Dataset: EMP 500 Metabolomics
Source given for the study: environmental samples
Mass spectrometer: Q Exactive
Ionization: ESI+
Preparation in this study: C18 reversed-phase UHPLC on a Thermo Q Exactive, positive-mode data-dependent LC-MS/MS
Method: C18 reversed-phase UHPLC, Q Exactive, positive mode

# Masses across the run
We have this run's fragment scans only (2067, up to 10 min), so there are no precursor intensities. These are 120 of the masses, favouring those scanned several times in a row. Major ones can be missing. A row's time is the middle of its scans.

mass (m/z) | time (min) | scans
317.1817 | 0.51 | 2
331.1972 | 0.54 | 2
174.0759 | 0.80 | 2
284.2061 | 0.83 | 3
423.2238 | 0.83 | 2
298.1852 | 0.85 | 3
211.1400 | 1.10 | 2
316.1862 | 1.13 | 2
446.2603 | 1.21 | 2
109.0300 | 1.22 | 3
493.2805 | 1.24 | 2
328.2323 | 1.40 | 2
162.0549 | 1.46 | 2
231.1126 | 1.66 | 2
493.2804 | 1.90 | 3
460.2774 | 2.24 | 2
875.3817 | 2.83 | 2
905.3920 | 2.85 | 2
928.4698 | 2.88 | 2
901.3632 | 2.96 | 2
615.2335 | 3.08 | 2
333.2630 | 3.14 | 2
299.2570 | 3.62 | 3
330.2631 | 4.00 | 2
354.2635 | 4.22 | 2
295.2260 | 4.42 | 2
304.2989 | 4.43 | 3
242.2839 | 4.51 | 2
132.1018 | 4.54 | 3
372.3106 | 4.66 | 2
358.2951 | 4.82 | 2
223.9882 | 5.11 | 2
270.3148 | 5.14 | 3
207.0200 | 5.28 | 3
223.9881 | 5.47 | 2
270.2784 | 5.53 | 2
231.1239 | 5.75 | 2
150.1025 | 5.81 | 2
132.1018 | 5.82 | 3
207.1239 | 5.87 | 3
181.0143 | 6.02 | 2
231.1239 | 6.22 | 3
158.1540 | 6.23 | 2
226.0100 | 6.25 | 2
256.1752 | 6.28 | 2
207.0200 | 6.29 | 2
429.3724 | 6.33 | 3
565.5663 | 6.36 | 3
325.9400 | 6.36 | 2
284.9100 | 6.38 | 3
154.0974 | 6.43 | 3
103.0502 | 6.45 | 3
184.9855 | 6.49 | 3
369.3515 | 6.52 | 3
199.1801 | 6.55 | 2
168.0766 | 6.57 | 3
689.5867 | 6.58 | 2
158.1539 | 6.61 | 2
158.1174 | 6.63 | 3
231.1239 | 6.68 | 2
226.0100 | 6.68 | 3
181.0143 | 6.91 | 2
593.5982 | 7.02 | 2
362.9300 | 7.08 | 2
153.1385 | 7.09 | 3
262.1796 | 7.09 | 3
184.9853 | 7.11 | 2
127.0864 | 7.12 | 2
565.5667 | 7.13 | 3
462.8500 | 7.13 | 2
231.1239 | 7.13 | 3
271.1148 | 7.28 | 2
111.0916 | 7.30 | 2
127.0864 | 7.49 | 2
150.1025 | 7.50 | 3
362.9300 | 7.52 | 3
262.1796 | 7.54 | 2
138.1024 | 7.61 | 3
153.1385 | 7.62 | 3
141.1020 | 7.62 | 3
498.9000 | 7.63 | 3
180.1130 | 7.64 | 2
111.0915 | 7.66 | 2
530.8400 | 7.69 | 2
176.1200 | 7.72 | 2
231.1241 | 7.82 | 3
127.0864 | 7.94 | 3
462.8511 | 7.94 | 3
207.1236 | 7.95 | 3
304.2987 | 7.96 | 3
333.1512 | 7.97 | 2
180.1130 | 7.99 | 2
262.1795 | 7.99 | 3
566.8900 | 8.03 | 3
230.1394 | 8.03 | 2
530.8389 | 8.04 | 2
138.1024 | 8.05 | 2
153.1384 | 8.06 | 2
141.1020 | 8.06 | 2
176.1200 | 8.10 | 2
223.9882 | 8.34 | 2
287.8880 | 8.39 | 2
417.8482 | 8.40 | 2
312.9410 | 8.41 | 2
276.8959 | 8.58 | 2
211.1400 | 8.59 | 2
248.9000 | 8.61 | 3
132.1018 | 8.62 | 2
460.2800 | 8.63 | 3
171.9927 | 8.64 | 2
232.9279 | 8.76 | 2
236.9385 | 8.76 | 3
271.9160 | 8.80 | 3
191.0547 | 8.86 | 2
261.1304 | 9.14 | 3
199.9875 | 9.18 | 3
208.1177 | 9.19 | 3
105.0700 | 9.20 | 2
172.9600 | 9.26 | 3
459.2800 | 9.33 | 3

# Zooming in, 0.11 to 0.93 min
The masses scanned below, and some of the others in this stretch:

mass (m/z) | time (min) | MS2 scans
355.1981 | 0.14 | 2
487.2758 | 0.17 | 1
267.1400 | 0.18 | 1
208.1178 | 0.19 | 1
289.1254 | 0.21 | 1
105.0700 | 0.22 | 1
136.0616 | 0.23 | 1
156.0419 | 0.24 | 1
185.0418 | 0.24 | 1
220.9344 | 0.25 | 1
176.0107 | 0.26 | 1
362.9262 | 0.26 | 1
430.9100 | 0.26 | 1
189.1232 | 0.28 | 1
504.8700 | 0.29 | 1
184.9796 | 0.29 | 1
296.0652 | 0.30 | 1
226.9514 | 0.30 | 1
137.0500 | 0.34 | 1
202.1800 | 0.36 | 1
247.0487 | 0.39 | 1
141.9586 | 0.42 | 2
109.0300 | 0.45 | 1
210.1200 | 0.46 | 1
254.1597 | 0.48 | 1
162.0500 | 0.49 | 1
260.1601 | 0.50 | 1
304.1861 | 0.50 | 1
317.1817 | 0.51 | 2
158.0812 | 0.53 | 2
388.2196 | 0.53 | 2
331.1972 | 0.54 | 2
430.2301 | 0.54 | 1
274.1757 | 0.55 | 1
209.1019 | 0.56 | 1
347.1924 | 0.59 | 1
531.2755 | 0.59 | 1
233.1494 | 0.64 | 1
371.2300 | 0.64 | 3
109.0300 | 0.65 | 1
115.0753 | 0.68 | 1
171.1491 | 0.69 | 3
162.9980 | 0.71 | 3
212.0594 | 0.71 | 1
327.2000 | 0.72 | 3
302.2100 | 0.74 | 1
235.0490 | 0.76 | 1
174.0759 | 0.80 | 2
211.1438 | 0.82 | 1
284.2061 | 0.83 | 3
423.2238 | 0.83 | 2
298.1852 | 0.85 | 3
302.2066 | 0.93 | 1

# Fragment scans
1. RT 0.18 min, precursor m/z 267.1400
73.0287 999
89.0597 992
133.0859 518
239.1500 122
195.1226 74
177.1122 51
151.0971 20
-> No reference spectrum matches. No formula scored well. By mass alone: 89.0597 C4H9O2+, 73.0287 C3H5O2+.

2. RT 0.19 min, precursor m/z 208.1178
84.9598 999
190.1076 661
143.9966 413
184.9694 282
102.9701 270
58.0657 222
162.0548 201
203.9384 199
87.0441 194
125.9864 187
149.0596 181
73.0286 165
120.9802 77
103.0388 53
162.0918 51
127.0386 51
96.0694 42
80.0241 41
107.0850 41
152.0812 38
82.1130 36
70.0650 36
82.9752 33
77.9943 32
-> Ion formula C8H18NO5+; adduct and structure open. A better scan would help confirm this. Some main peaks are unassigned, so the spectrum may be mixed.

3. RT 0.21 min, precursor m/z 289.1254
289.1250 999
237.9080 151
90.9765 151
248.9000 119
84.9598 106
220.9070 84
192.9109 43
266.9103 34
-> Reads as inorganic or metal-containing ion.

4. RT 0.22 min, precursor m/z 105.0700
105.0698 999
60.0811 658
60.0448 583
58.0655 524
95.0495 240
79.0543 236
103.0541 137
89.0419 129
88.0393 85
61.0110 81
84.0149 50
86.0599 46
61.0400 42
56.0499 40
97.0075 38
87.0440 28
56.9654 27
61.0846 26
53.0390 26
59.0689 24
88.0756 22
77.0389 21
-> Ion formula C8H9+; adduct and structure open. A better scan would help confirm this.

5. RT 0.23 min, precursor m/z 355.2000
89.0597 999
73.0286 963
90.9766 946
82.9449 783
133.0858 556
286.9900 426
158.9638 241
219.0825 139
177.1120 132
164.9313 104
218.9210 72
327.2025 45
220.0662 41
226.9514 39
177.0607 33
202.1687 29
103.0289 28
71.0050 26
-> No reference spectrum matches. No formula scored well. By mass alone: 89.0597 C4H9O2+, 73.0286 C3H5O2+.

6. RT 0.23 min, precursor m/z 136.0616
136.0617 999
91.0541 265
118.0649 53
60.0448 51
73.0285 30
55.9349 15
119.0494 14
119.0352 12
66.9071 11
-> Ion formula C5H6N5+; adduct and structure open.

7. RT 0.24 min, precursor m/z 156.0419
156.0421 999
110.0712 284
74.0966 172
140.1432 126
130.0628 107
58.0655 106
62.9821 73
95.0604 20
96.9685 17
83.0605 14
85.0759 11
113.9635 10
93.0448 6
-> Best ion formula, uncertain: C3H11NO4P+. A better scan would help confirm this.

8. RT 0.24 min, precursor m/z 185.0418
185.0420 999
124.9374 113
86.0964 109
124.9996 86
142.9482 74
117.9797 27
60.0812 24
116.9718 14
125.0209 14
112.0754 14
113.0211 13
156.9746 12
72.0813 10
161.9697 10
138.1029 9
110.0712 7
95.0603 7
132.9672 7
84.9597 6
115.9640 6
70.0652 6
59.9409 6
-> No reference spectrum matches. No formula scored well. Losses from the precursor: C2H4O2 to 125.0209.

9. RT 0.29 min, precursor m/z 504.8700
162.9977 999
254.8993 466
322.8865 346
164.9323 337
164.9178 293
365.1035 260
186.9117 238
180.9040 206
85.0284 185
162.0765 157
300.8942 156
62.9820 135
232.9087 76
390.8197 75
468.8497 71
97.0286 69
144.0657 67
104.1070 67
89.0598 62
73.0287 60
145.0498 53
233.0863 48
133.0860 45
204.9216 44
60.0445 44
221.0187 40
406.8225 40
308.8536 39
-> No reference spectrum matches. No formula scored well. By mass alone: 144.0657 C6H10NO3+, 104.1070 C5H14NO+, 97.0286 C5H5O2+, 89.0598 C4H9O2+, 85.0284 C4H5O2+.

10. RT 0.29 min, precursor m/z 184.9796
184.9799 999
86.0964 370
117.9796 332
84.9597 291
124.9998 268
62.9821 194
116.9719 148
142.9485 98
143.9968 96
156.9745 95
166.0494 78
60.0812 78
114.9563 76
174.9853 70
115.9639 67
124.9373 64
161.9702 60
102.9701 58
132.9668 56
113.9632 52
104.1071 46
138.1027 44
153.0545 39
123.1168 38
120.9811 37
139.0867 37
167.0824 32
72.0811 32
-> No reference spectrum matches. No formula scored well.

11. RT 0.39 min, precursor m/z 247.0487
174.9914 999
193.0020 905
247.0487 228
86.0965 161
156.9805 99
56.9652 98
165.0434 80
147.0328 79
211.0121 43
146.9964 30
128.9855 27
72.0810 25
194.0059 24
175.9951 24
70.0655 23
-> Reads as metal adduct ion.

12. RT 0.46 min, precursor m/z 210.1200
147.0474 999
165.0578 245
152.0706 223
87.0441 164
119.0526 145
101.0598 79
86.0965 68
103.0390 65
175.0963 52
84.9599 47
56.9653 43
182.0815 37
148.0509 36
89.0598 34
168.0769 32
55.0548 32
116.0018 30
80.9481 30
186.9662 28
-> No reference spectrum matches. No formula scored well. By mass alone: 101.0598 C5H9O2+, 87.0441 C4H7O2+, 86.0965 C5H12N+.

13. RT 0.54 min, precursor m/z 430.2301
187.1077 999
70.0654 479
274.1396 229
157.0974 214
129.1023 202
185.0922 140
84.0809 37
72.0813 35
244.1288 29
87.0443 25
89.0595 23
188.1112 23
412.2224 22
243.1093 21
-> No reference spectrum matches. Candidate ion formulas, none certain: C21H33N3NaO5+, score 0.13. By mass alone: 157.0974 C7H13N2O2+, 129.1023 C6H13N2O+, 70.0654 C4H8N+.

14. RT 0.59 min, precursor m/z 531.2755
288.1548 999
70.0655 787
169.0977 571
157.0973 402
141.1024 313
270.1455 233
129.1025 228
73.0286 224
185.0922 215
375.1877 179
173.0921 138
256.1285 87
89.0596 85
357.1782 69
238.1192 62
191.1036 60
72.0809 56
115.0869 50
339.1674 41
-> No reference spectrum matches. No formula scored well. By mass alone: 157.0973 C7H13N2O2+, 141.1024 C7H13N2O+, 129.1025 C6H13N2O+, 73.0286 C3H5O2+, 70.0655 C4H8N+.

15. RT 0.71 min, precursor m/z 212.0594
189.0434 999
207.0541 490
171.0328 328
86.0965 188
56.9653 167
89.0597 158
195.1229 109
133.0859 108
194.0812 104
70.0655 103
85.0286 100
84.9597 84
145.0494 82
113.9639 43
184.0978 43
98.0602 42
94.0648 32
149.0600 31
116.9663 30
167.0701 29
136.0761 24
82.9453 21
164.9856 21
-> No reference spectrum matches. No formula scored well. By mass alone: 133.0859 C6H13O3+, 89.0597 C4H9O2+, 86.0965 C5H12N+, 70.0655 C4H8N+.

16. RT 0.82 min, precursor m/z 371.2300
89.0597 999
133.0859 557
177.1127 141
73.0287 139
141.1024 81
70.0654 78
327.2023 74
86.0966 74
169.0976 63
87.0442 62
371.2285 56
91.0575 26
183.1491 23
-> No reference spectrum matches. No formula scored well. By mass alone: 141.1024 C7H13N2O+, 133.0859 C6H13O3+, 89.0597 C4H9O2+, 73.0287 C3H5O2+, 70.0654 C4H8N+.

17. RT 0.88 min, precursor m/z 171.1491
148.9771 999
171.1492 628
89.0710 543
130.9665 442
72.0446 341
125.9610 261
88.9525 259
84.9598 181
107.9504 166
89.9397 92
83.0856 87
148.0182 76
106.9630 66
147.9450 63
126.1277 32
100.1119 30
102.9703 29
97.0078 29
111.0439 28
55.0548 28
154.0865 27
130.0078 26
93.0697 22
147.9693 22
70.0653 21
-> Peaks explained: 89.0710 C3H9N2O+, 83.0856 C6H11+, 72.0446 C3H6NO+. Best ion formula, uncertain: C9H19N2O+. Some main peaks are unassigned, so the spectrum may be mixed.

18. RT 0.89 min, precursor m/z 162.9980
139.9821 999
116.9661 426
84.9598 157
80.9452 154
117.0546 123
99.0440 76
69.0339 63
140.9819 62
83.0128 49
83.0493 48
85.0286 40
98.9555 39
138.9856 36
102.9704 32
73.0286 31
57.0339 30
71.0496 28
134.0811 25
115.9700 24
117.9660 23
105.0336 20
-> Reads as inorganic or metal-containing ion. A better scan would help confirm this.

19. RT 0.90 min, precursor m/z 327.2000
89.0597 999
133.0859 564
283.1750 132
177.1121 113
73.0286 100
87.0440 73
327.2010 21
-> Fragments: 283.1750 C12H27O7+, 133.0859 C6H13O3+, 89.0597 C4H9O2+. Likely heptaethylene glycol, OCCOCCOCCOCCOCCOCCOCCO (C14H30O8, [M+H]+). Likely class: Organooxygen compounds.
Ranked candidates for C14H30O8 [M+H]+:
  heptaethylene glycol, OCCOCCOCCOCCOCCOCCOCCO 74%
  none of these 26%

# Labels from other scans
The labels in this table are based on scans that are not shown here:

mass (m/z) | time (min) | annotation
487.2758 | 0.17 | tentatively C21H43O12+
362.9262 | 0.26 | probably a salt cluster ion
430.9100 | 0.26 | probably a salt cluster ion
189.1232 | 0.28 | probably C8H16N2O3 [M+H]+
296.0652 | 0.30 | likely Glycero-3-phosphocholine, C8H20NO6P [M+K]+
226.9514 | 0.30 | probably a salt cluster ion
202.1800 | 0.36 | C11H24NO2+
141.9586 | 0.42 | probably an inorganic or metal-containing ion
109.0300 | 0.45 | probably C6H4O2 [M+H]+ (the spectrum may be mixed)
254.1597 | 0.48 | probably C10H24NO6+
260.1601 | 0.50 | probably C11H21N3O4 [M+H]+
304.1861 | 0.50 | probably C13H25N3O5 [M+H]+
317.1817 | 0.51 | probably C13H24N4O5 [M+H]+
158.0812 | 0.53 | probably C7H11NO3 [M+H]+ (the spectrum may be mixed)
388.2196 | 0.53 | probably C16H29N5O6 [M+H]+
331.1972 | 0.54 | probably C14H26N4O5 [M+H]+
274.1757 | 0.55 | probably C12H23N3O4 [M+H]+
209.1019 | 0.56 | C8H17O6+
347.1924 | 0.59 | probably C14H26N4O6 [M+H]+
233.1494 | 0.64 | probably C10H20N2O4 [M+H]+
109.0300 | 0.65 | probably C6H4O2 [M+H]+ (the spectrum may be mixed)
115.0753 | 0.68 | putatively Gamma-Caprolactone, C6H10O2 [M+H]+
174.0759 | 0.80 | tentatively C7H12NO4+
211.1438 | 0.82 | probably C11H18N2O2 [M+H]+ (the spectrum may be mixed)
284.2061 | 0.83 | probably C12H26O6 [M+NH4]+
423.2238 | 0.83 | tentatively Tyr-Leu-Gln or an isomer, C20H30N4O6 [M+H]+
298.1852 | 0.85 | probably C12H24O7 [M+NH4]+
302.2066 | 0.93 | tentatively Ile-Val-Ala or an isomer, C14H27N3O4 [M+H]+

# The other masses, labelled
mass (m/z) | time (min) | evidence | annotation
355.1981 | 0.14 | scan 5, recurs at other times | no label (perhaps background, or a peak's tail)
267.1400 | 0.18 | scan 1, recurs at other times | no label (perhaps background, or a peak's tail)
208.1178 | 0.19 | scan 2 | probably C8H18NO5+ (the spectrum may be mixed)
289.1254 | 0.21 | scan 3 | probably an inorganic or metal-containing ion
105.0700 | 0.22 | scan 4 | probably C8H9+
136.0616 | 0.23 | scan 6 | probably C5H6N5+
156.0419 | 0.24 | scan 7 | tentatively C3H11NO4P+
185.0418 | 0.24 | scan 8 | no label
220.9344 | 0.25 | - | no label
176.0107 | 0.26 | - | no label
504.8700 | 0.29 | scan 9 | no label
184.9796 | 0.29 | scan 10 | no label
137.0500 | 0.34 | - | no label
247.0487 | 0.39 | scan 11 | probably a metal adduct ion
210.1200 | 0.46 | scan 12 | no label
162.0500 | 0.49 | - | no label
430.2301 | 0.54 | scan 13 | no label
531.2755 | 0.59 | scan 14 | no label
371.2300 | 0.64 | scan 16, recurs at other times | no label (perhaps background, or a peak's tail)
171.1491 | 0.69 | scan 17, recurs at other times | tentatively C9H19N2O+ (the spectrum may be mixed) (perhaps background, or a peak's tail)
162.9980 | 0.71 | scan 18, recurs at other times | probably an inorganic or metal-containing ion (perhaps background, or a peak's tail)
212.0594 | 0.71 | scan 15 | no label
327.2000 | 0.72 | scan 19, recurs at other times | likely heptaethylene glycol, C14H30O8 [M+H]+, usually a lab contaminant (perhaps background, or a peak's tail)
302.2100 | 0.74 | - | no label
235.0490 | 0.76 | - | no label